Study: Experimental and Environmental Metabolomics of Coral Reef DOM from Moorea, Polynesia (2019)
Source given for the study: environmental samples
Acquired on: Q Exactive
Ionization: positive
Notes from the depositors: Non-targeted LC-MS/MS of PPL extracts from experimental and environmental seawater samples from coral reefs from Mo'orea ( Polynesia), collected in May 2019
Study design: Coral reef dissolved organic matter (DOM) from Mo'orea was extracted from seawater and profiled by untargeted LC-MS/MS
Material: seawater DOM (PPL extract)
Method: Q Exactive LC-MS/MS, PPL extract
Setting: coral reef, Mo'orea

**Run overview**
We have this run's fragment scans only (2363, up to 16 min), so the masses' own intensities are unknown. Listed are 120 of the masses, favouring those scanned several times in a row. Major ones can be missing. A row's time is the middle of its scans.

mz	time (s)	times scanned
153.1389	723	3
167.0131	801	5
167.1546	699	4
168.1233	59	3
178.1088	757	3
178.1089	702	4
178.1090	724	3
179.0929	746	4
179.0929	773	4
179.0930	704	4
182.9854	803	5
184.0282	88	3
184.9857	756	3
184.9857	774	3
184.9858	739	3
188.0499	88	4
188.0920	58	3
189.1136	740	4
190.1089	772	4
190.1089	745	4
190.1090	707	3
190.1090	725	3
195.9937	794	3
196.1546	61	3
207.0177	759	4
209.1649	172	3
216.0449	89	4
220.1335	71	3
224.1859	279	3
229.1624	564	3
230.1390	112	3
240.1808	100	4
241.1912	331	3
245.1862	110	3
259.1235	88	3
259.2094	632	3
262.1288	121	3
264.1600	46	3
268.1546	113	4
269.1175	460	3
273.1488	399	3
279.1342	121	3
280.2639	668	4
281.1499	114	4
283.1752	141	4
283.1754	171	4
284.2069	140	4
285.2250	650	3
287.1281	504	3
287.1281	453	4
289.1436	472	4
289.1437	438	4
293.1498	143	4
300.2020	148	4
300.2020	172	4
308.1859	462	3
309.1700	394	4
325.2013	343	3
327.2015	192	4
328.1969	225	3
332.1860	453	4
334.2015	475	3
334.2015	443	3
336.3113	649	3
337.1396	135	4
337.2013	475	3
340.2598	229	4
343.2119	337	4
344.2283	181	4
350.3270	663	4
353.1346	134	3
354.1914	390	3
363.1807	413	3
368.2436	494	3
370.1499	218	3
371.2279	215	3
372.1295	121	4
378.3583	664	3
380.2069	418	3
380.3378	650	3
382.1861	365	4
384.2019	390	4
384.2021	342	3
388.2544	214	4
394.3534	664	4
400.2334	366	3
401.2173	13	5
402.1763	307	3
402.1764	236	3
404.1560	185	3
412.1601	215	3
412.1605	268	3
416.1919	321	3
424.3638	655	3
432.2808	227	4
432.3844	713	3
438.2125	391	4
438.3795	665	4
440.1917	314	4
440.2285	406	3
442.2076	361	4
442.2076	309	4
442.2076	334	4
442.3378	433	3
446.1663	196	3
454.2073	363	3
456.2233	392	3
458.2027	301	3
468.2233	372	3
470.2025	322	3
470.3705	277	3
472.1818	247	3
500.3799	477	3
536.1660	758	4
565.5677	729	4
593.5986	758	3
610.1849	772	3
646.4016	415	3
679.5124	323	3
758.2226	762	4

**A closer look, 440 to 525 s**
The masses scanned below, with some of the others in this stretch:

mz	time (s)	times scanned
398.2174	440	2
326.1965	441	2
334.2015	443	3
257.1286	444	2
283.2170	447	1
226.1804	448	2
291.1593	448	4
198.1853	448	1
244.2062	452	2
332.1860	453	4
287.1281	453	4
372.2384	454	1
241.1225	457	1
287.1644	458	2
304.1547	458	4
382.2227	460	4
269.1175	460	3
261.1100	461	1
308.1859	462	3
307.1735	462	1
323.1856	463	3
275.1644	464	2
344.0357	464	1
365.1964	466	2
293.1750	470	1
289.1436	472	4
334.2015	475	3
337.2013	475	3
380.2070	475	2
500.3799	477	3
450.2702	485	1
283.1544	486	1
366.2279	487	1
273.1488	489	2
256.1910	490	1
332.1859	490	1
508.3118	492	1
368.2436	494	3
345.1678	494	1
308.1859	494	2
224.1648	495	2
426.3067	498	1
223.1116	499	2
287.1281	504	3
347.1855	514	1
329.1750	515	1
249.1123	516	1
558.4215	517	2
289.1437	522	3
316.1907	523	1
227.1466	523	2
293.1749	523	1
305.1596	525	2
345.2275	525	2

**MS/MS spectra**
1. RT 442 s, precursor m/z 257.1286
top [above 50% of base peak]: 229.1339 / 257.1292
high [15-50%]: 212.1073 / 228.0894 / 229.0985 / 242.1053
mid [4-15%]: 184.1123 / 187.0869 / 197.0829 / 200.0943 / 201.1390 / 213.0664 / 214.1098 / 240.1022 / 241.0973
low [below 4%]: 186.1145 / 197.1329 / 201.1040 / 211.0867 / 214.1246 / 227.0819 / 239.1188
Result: The ion is C15H17N2O2+. Estimated probability 1.00.
Peak assignments: 257.1292 C15H17N2O2+ precursor; 242.1053 C14H14N2O2+•; 241.0973 C14H13N2O2+ loss of CH4; 240.1022 C15H14NO2+ loss of NH3; 229.1339 C14H17N2O+ loss of CO; 229.0985 C13H13N2O2+ loss of C2H4; 228.0894 C13H12N2O2+•; 227.0819 C13H11N2O2+ loss of C2H6; 213.0664 C12H9N2O2+ loss of C3H8; 212.1073 C14H14NO+ loss of CH3NO; 201.1390 C13H17N2+ loss of C2O2; 200.0943 C12H12N2O+•; 187.0869 C11H11N2O+ loss of C4H6O; 184.1123 C13H14N+ loss of C2H3NO2

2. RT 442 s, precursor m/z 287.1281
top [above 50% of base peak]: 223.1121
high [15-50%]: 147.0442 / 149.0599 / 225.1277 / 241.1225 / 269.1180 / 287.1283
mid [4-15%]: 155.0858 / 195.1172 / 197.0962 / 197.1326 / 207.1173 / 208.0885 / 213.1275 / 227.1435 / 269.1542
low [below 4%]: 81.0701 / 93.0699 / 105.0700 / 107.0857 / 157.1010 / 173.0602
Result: The ion is C17H19O4+. Estimated probability 1.00.
Peak assignments: 287.1283 C17H19O4+ precursor; 269.1180 C17H17O3+ loss of H2O; 241.1225 C16H17O2+ loss of CH2O2; 225.1277 C16H17O+ loss of CH2O3; 223.1121 C16H15O+ loss of CH2O2 + H2O; 213.1275 C15H17O+ loss of C2H2O3; 208.0885 C15H12O+•; 207.1173 C16H15+ loss of CH4O4; 197.1326 C15H17+ loss of C2H2O4; 197.0962 C14H13O+ loss of C3H6O3; 195.1172 C15H15+ loss of C2H4O4; 155.0858 C12H11+ loss of C5H8O4; 149.0599 C9H9O2+ loss of C8H10O2; 147.0442 C9H7O2+ loss of C8H12O2

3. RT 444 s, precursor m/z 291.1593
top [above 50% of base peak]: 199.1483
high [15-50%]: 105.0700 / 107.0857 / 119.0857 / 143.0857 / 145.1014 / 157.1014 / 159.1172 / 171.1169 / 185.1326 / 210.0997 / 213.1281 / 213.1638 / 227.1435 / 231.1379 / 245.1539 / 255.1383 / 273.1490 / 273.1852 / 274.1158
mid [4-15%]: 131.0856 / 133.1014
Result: The ion is C17H23O4+. Estimated probability 1.00.
Peak assignments: 273.1490 C17H21O3+ loss of H2O; 255.1383 C17H19O2+ loss of 2 H2O; 245.1539 C16H21O2+ loss of CH2O2; 231.1379 C15H19O2+ loss of C2H4O2; 227.1435 C16H19O+ loss of CH2O2 + H2O; 213.1638 C16H21+ loss of CH2O4; 213.1281 C15H17O+ loss of C2H6O3; 199.1483 C15H19+ loss of C2H4O4; 185.1326 C14H17+ loss of C3H6O4; 171.1169 C13H15+ loss of C4H8O4; 159.1172 C12H15+ loss of C5H8O4; 157.1014 C12H13+ loss of C5H10O4; 145.1014 C11H13+ loss of C6H10O4; 143.0857 C11H11+ loss of C6H12O4; 133.1014 C10H13+ loss of C7H10O4; 131.0856 C10H11+ loss of C7H12O4; 119.0857 C9H11+ loss of C8H12O4; 107.0857 C8H11+ loss of C9H12O4; 105.0700 C8H9+ loss of C9H14O4

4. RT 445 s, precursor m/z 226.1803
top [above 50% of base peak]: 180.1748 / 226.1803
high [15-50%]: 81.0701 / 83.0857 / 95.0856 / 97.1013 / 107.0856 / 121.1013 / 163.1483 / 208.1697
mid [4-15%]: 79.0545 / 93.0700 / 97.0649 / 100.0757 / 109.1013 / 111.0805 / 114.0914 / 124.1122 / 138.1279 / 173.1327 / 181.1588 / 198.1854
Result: Level 3: related to the [M+H-H2O]+ ion of Brassylic acid, O=C(O)CCCCCCCCCCCC(=O)O, with +HN -O (-0.9840 Da). Ion formula C13H24NO2+. Reads as O replaced by NH (such as acid to amide). The scaffold is a hypothesis.
Peak assignments: 226.1803 C13H24NO2+ precursor; 208.1697 C13H22NO+ loss of H2O; 181.1588 C12H21O+ loss of CH3NO; 180.1748 C12H22N+ loss of CH2O2; 173.1327 C13H17+ loss of 2 H2O + NH3; 163.1483 C12H19+ loss of CH5NO2; 138.1279 C9H16N+ loss of C4H8O2; 124.1122 C8H14N+ loss of C5H10O2; 121.1013 C9H13+ loss of C4H11NO2; 114.0914 C6H12NO+ loss of C7H12O; 111.0805 C7H11O+ loss of C6H13NO; 109.1013 C8H13+ loss of C5H11NO2; 107.0856 C8H11+ loss of C5H13NO2; 100.0757 C5H10NO+ loss of C8H14O; 97.1013 C7H13+ loss of C6H11NO2; 97.0649 C6H9O+ loss of C7H15NO; 95.0856 C7H11+ loss of C6H13NO2; 93.0700 C7H9+ loss of C6H15NO2; 83.0857 C6H11+ loss of C7H13NO2; 81.0701 C6H9+ loss of C7H15NO2; 79.0545 C6H7+ loss of C7H17NO2

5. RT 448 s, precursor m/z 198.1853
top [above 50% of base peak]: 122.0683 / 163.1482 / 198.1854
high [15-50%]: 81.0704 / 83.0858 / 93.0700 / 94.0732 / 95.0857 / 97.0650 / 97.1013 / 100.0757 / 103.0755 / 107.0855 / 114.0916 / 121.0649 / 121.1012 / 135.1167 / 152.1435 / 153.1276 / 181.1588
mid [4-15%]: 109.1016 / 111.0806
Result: Ion C12H24NO+, likely [M+H]+ of C12H23NO; structure open. Estimated probability 0.87.
Peak assignments: 198.1854 C12H24NO+ precursor; 181.1588 C12H21O+ loss of NH3; 163.1482 C12H19+ loss of H2O + NH3; 153.1276 C10H17O+ loss of C2H7N; 152.1435 C10H18N+ loss of C2H6O; 135.1167 C10H15+; 121.1012 C9H13+; 114.0916 C6H12NO+ loss of C6H12; 111.0806 C7H11O+ loss of C5H13N; 109.1016 C8H13+ loss of C4H11NO; 107.0855 C8H11+; 100.0757 C5H10NO+ loss of C7H14; 97.1013 C7H13+ loss of C5H11NO; 97.0650 C6H9O+ loss of C6H15N; 95.0857 C7H11+ loss of C5H13NO; 93.0700 C7H9+; 83.0858 C6H11+ loss of C6H13NO; 81.0704 C6H9+ loss of C6H15NO

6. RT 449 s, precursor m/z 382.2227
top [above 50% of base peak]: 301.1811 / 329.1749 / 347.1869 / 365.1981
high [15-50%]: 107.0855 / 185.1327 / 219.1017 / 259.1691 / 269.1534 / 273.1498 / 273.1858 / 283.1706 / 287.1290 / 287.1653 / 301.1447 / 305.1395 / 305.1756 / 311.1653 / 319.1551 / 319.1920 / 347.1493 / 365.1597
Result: Ion C20H32NO6+, likely [M+NH4]+ of C20H28O6; structure open. Estimated probability 0.96.
Peak assignments: 347.1869 C20H27O5+ loss of H2O + NH3; 329.1749 C20H25O4+ loss of 2 H2O + NH3; 319.1551 C18H23O5+; 311.1653 C20H23O3+; 305.1756 C18H25O4+ loss of C2H7NO2; 305.1395 C17H21O5+; 301.1811 C19H25O3+; 301.1447 C18H21O4+; 287.1653 C18H23O3+; 287.1290 C17H19O4+; 283.1706 C19H23O2+; 273.1858 C18H25O2+ loss of C2H7NO4; 273.1498 C17H21O3+; 269.1534 C18H21O2+; 259.1691 C17H23O2+ loss of C3H9NO4; 219.1017 C13H15O3+ loss of C7H17NO3; 185.1327 C14H17+ loss of C6H15NO6; 107.0855 C8H11+

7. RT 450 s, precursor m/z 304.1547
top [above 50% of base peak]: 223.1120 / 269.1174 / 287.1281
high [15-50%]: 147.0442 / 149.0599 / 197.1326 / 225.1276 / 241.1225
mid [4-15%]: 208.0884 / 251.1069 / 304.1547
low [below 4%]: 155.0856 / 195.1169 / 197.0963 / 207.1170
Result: The ion is C17H22NO4+. Estimated probability 1.00.
Peak assignments: 304.1547 C17H22NO4+ precursor; 287.1281 C17H19O4+ loss of NH3; 269.1174 C17H17O3+ loss of H2O + NH3; 251.1069 C17H15O2+ loss of 2 H2O + NH3; 241.1225 C16H17O2+ loss of CH5NO2; 225.1276 C16H17O+ loss of CH5NO3; 223.1120 C16H15O+; 197.1326 C15H17+ loss of C2H5NO4; 149.0599 C9H9O2+ loss of C8H13NO2; 147.0442 C9H7O2+ loss of C8H15NO2

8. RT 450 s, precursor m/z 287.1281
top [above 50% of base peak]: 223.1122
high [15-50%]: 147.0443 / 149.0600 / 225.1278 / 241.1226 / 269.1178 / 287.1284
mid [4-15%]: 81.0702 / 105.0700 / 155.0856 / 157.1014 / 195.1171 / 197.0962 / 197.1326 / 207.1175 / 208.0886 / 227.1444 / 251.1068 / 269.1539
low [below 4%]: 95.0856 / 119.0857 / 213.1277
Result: The ion is C17H19O4+. Estimated probability 1.00.
Peak assignments: 287.1284 C17H19O4+ precursor; 269.1178 C17H17O3+ loss of H2O; 251.1068 C17H15O2+ loss of 2 H2O; 241.1226 C16H17O2+ loss of CH2O2; 225.1278 C16H17O+ loss of CH2O3; 223.1122 C16H15O+ loss of CH2O2 + H2O; 208.0886 C15H12O+•; 207.1175 C16H15+ loss of CH4O4; 197.1326 C15H17+ loss of C2H2O4; 197.0962 C14H13O+ loss of C3H6O3; 195.1171 C15H15+ loss of C2H4O4; 157.1014 C12H13+ loss of C5H6O4; 155.0856 C12H11+ loss of C5H8O4; 149.0600 C9H9O2+ loss of C8H10O2; 147.0443 C9H7O2+ loss of C8H12O2; 105.0700 C8H9+ loss of C9H10O4; 81.0702 C6H9+

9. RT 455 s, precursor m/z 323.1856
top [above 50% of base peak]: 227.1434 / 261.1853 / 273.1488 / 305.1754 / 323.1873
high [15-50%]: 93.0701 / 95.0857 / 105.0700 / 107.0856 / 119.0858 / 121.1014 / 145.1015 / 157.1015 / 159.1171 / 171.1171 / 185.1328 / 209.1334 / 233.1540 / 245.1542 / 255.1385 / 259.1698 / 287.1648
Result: Ion C18H27O5+, likely [M+H]+ of C18H26O5; structure open. Estimated probability 0.87.
Peak assignments: 323.1873 C18H27O5+ precursor; 305.1754 C18H25O4+ loss of H2O; 287.1648 C18H23O3+ loss of 2 H2O; 273.1488 C17H21O3+; 261.1853 C17H25O2+ loss of CH2O3; 259.1698 C17H23O2+ loss of CH2O2 + H2O; 255.1385 C17H19O2+; 245.1542 C16H21O2+ loss of C2H6O3; 233.1540 C15H21O2+ loss of C3H6O3; 227.1434 C16H19O+; 209.1334 C16H17+; 185.1328 C14H17+ loss of C4H10O5; 171.1171 C13H15+ loss of C5H12O5; 159.1171 C12H15+ loss of C6H12O5; 157.1015 C12H13+ loss of C6H14O5; 145.1015 C11H13+ loss of C7H14O5; 121.1014 C9H13+; 119.0858 C9H11+; 107.0856 C8H11+; 105.0700 C8H9+; 95.0857 C7H11+; 93.0701 C7H9+

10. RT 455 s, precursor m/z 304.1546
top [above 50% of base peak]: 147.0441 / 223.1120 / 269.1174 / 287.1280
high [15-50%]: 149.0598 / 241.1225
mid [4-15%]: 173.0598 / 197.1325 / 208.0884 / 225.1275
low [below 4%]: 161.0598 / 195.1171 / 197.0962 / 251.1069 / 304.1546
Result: Ion C17H22NO4+, likely [M+NH4]+ of C17H18O4; structure open. Estimated probability 0.96.
Peak assignments: 304.1546 C17H22NO4+ precursor; 287.1280 C17H19O4+ loss of NH3; 269.1174 C17H17O3+ loss of H2O + NH3; 241.1225 C16H17O2+ loss of CH5NO2; 225.1275 C16H17O+ loss of CH5NO3; 223.1120 C16H15O+; 197.1325 C15H17+ loss of C2H5NO4; 173.0598 C11H9O2+ loss of C6H13NO2; 149.0598 C9H9O2+ loss of C8H13NO2; 147.0441 C9H7O2+ loss of C8H15NO2

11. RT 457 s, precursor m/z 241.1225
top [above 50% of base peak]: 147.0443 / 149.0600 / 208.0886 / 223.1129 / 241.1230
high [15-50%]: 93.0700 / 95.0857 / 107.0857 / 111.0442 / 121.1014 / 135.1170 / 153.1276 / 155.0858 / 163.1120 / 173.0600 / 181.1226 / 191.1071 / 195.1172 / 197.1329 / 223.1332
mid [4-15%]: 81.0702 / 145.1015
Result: The ion is C16H17O2+. Estimated probability 1.00.
Peak assignments: 241.1230 C16H17O2+ precursor; 223.1129 C16H15O+ loss of H2O; 208.0886 C15H12O+•; 197.1329 C15H17+ loss of CO2; 195.1172 C15H15+ loss of CH2O2; 191.1071 C12H15O2+ loss of C4H2; 173.0600 C11H9O2+ loss of C5H8; 155.0858 C12H11+ loss of C4H6O2; 149.0600 C9H9O2+ loss of C7H8; 147.0443 C9H7O2+ loss of C7H10; 145.1015 C11H13+ loss of C5H4O2; 121.1014 C9H13+ loss of C7H4O2; 111.0442 C6H7O2+ loss of C10H10; 107.0857 C8H11+ loss of C8H6O2; 95.0857 C7H11+ loss of C9H6O2; 93.0700 C7H9+ loss of C9H8O2; 81.0702 C6H9+ loss of C10H8O2

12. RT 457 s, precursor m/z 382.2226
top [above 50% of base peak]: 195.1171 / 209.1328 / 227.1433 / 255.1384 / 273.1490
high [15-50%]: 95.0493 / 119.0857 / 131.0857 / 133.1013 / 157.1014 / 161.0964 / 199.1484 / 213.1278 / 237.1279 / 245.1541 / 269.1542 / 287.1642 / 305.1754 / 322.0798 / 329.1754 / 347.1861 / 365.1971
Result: Ion C20H32NO6+, likely [M+NH4]+ of C20H28O6; structure open. Estimated probability 0.99.
Peak assignments: 365.1971 C20H29O6+ loss of NH3; 347.1861 C20H27O5+ loss of H2O + NH3; 329.1754 C20H25O4+ loss of 2 H2O + NH3; 305.1754 C18H25O4+ loss of C2H7NO2; 287.1642 C18H23O3+; 273.1490 C17H21O3+; 269.1542 C18H21O2+; 255.1384 C17H19O2+; 245.1541 C16H21O2+ loss of C4H11NO4; 237.1279 C17H17O+; 209.1328 C16H17+; 199.1484 C15H19+ loss of C5H13NO6; 195.1171 C15H15+; 161.0964 C11H13O+; 157.1014 C12H13+; 133.1013 C10H13+; 131.0857 C10H11+; 119.0857 C9H11+; 95.0493 C6H7O+

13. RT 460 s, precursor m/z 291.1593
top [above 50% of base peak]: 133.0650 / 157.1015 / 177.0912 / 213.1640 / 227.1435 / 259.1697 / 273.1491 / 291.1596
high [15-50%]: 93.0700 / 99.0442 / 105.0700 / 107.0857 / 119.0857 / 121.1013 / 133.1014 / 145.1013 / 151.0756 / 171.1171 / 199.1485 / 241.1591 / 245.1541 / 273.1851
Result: The ion is C17H23O4+. Estimated probability 1.00.
Peak assignments: 291.1596 C17H23O4+ precursor; 273.1491 C17H21O3+ loss of H2O; 245.1541 C16H21O2+ loss of CH2O2; 227.1435 C16H19O+ loss of CH2O2 + H2O; 213.1640 C16H21+ loss of CH2O4; 199.1485 C15H19+ loss of C2H4O4; 177.0912 C11H13O2+ loss of C6H10O2; 171.1171 C13H15+ loss of C4H8O4; 157.1015 C12H13+ loss of C5H10O4; 151.0756 C9H11O2+ loss of C8H12O2; 145.1013 C11H13+ loss of C6H10O4; 133.1014 C10H13+ loss of C7H10O4; 133.0650 C9H9O+ loss of C8H14O3; 121.1013 C9H13+ loss of C8H10O4; 119.0857 C9H11+ loss of C8H12O4; 107.0857 C8H11+ loss of C9H12O4; 105.0700 C8H9+ loss of C9H14O4; 99.0442 C5H7O2+ loss of C12H16O2; 93.0700 C7H9+ loss of C10H14O4

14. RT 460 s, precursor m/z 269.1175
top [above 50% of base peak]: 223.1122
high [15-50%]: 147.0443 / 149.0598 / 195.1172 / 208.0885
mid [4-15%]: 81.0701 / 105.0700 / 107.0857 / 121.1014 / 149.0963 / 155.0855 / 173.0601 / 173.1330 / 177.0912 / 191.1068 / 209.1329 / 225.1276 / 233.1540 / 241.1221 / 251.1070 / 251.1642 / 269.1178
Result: The ion is C17H17O3+. Estimated probability 1.00.
Peak assignments: 269.1178 C17H17O3+ precursor; 251.1070 C17H15O2+ loss of H2O; 241.1221 C16H17O2+ loss of CO; 225.1276 C16H17O+ loss of CO2; 223.1122 C16H15O+ loss of CH2O2; 208.0885 C15H12O+•; 195.1172 C15H15+ loss of C2H2O3; 177.0912 C11H13O2+ loss of C6H4O; 173.0601 C11H9O2+ loss of C6H8O; 155.0855 C12H11+ loss of C5H6O3; 149.0963 C10H13O+ loss of C7H4O2; 149.0598 C9H9O2+ loss of C8H8O; 147.0443 C9H7O2+ loss of C8H10O; 121.1014 C9H13+ loss of C8H4O3; 107.0857 C8H11+ loss of C9H6O3; 105.0700 C8H9+ loss of C9H8O3; 81.0701 C6H9+ loss of C11H8O3

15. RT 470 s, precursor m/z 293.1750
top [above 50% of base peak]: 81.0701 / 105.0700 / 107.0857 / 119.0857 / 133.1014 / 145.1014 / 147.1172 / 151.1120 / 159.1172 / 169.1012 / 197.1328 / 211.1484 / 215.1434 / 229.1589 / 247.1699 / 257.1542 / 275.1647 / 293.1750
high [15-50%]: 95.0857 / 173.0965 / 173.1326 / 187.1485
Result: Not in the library, but it fragments like Verrucarol (CC1=CC2OC3CC(O)C(C)(C2(CO)CC1)C31CO1) offset by +26.0157 = +C2H2. So [M+H]+ of C17H24O4. The scaffold is a hypothesis.
Peak assignments: 293.1750 C17H25O4+ precursor; 275.1647 C17H23O3+ loss of H2O; 257.1542 C17H21O2+ loss of 2 H2O; 229.1589 C16H21O+ loss of CH2O2 + H2O; 215.1434 C15H19O+ loss of C2H6O3; 211.1484 C16H19+; 197.1328 C15H17+; 187.1485 C14H19+ loss of C3H6O4; 173.1326 C13H17+ loss of C4H8O4; 173.0965 C12H13O+ loss of C5H12O3; 159.1172 C12H15+ loss of C5H10O4; 147.1172 C11H15+ loss of C6H10O4; 145.1014 C11H13+ loss of C6H12O4; 133.1014 C10H13+ loss of C7H12O4; 119.0857 C9H11+ loss of C8H14O4; 107.0857 C8H11+ loss of C9H14O4; 105.0700 C8H9+ loss of C9H16O4; 95.0857 C7H11+ loss of C10H14O4; 81.0701 C6H9+

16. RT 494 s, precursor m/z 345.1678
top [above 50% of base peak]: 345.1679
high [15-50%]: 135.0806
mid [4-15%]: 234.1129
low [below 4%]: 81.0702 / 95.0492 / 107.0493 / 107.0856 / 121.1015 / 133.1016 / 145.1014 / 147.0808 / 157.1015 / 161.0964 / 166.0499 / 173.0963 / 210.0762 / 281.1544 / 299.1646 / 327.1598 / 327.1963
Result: Ion C18H26NaO5+, likely [M+Na]+ of C18H26O5; structure open. This ion alone may not settle the call. Estimated probability 0.93.
Peak assignments: 345.1679 C18H26NaO5+ precursor; 173.0963 C12H13O+ loss of C6H13NaO4; 135.0806 C9H11O+; 107.0493 C7H7O+

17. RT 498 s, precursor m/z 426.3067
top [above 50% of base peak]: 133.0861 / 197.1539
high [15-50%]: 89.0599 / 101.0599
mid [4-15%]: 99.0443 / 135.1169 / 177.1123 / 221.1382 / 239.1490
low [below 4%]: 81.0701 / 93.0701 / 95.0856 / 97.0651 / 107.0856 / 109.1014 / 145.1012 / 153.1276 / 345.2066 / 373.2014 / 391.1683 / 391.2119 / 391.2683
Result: Ion C20H44NO8+, likely [M+NH4]+ of C20H40O8; structure open. Estimated probability 0.97. Likely class: Fatty Acyls.
Peak assignments: 239.1490 C10H23O6+ loss of C10H21NO2; 221.1382 C10H21O5+; 197.1539 C12H21O2+; 177.1123 C8H17O4+; 135.1169 C10H15+; 133.0861 C6H13O3+; 101.0599 C5H9O2+; 99.0443 C5H7O2+; 89.0599 C4H9O2+

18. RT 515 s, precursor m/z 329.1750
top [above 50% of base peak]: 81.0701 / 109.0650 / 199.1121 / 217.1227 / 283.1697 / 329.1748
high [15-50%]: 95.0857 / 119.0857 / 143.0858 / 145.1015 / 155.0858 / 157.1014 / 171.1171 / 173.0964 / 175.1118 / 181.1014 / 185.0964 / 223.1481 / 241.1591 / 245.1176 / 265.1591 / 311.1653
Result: The ion is C20H25O4+. Estimated probability 0.99.
Peak assignments: 329.1748 C20H25O4+ precursor; 311.1653 C20H23O3+ loss of H2O; 283.1697 C19H23O2+ loss of CH2O2; 265.1591 C19H21O+ loss of CH2O2 + H2O; 245.1176 C15H17O3+ loss of C5H8O; 241.1591 C17H21O+ loss of C3H4O3; 223.1481 C17H19+ loss of C3H6O4; 217.1227 C14H17O2+ loss of C6H8O2; 199.1121 C14H15O+ loss of C6H10O3; 185.0964 C13H13O+ loss of C7H12O3; 181.1014 C14H13+ loss of C6H12O4; 175.1118 C12H15O+ loss of C8H10O3; 173.0964 C12H13O+ loss of C8H12O3; 171.1171 C13H15+ loss of C7H10O4; 157.1014 C12H13+ loss of C8H12O4; 155.0858 C12H11+ loss of C8H14O4; 145.1015 C11H13+ loss of C9H12O4; 143.0858 C11H11+ loss of C9H14O4; 119.0857 C9H11+; 109.0650 C7H9O+; 95.0857 C7H11+; 81.0701 C6H9+

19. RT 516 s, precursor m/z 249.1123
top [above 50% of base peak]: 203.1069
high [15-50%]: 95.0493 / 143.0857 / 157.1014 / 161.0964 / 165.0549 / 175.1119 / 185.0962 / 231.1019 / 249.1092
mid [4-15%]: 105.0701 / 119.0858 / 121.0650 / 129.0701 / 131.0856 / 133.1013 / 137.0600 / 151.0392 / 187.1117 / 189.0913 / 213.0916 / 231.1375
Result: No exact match. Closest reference: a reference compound, CC(C(=O)O)=C1CCC2(C)CCC(=O)C(C)C2C1=O ([M+H]+ 265.1434), shifted by -16.0313 (-CH4). So [M+H]+ of C14H16O4. The formula is firmer than the structure.
Peak assignments: 231.1019 C14H15O3+ loss of H2O; 213.0916 C14H13O2+ loss of 2 H2O; 203.1069 C13H15O2+ loss of CH2O2; 189.0913 C12H13O2+ loss of C2H4O2; 185.0962 C13H13O+ loss of CH2O2 + H2O; 175.1119 C12H15O+ loss of C2H2O3; 161.0964 C11H13O+ loss of C3H4O3; 157.1014 C12H13+ loss of C2H4O4; 143.0857 C11H11+ loss of C3H6O4; 133.1013 C10H13+ loss of C4H4O4; 131.0856 C10H11+ loss of C4H6O4; 129.0701 C10H9+ loss of C4H8O4; 121.0650 C8H9O+ loss of C6H8O3; 119.0858 C9H11+ loss of C5H6O4; 105.0701 C8H9+ loss of C6H8O4; 95.0493 C6H7O+ loss of C8H10O3

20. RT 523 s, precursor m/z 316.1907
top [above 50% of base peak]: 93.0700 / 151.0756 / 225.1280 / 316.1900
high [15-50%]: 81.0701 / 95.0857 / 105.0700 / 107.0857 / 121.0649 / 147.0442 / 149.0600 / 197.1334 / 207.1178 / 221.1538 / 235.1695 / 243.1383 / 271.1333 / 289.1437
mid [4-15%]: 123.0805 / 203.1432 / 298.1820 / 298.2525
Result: The ion is C19H26NO3+. Estimated probability 0.99.
Peak assignments: 316.1900 C19H26NO3+ precursor; 271.1333 C17H19O3+ loss of C2H7N; 243.1383 C16H19O2+ loss of C3H7NO; 235.1695 C15H23O2+ loss of C4H3NO; 225.1280 C16H17O+ loss of C3H9NO2; 221.1538 C14H21O2+ loss of C5H5NO; 207.1178 C16H15+; 203.1432 C14H19O+ loss of C5H7NO2; 197.1334 C15H17+ loss of C4H9NO3; 151.0756 C9H11O2+ loss of C10H15NO; 149.0600 C9H9O2+ loss of C10H17NO; 147.0442 C9H7O2+ loss of C10H19NO; 123.0805 C8H11O+ loss of C11H15NO2; 121.0649 C8H9O+ loss of C11H17NO2; 107.0857 C8H11+; 105.0700 C8H9+; 95.0857 C7H11+; 93.0700 C7H9+; 81.0701 C6H9+

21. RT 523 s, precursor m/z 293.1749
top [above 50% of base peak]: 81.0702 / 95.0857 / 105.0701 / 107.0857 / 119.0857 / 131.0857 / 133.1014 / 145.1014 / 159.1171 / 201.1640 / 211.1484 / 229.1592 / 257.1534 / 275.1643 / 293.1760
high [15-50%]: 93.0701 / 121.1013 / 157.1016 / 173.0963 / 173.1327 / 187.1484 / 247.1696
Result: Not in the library, but it fragments like Verrucarol (CC1=CC2OC3CC(O)C(C)(C2(CO)CC1)C31CO1) offset by +26.0157 = +C2H2. Formula C17H24O4, [M+H]+. The scaffold is a hypothesis.
Peak assignments: 293.1760 C17H25O4+ precursor; 275.1643 C17H23O3+ loss of H2O; 257.1534 C17H21O2+ loss of 2 H2O; 229.1592 C16H21O+ loss of CH2O2 + H2O; 211.1484 C16H19+; 201.1640 C15H21+ loss of C2H4O4; 187.1484 C14H19+ loss of C3H6O4; 173.1327 C13H17+ loss of C4H8O4; 173.0963 C12H13O+ loss of C5H12O3; 159.1171 C12H15+ loss of C5H10O4; 157.1016 C12H13+ loss of C5H12O4; 145.1014 C11H13+ loss of C6H12O4; 133.1014 C10H13+ loss of C7H12O4; 131.0857 C10H11+ loss of C7H14O4; 121.1013 C9H13+ loss of C8H12O4; 119.0857 C9H11+ loss of C8H14O4; 107.0857 C8H11+ loss of C9H14O4; 105.0701 C8H9+ loss of C9H16O4; 95.0857 C7H11+ loss of C10H14O4; 93.0701 C7H9+; 81.0702 C6H9+

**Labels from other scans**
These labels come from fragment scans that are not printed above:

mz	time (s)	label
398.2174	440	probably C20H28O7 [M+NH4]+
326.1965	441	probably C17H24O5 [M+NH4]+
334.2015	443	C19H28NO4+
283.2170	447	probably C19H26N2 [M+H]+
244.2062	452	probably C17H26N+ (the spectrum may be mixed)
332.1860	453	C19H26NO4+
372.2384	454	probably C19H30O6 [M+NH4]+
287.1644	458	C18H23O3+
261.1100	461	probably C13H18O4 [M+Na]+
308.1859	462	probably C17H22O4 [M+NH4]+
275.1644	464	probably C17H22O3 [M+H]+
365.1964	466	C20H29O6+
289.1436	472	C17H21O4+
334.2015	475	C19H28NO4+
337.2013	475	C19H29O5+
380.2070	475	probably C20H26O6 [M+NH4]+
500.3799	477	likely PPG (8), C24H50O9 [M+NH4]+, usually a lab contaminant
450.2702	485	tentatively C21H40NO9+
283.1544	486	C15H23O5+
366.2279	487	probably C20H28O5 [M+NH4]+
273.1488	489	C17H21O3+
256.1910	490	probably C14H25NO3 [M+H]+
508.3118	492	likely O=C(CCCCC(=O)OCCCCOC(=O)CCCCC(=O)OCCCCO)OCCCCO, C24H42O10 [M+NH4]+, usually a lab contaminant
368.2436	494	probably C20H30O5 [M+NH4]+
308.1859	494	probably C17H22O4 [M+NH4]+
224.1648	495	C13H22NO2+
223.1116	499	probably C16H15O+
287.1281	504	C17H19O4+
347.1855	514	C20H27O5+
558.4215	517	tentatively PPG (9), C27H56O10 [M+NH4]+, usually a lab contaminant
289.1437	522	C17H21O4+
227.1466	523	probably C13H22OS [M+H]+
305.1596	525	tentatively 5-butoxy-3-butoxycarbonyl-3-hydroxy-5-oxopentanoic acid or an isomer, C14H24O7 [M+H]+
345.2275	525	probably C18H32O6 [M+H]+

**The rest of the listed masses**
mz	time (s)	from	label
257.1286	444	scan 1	C15H17N2O2+
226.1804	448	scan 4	C13H24NO2+
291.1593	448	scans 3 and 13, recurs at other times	C17H23O4+ (perhaps background, or a peak's tail)
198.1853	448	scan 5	probably C12H23NO [M+H]+
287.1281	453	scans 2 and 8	C17H19O4+
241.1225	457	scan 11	C16H17O2+
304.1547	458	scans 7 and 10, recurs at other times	probably C17H18O4 [M+NH4]+ (perhaps background, or a peak's tail)
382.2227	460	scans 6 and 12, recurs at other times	probably C20H28O6 [M+NH4]+ (perhaps background, or a peak's tail)
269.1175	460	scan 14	C17H17O3+
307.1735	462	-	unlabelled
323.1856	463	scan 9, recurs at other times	probably C18H26O5 [M+H]+ (perhaps background, or a peak's tail)
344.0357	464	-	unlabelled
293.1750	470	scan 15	probably C17H24O4 [M+H]+
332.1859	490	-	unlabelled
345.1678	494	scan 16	probably C18H26O5 [M+Na]+
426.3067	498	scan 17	probably C20H40O8 [M+NH4]+
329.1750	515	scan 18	C20H25O4+
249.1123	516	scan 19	probably C14H16O4 [M+H]+
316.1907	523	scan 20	C19H26NO3+
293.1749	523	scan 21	probably C17H24O4 [M+H]+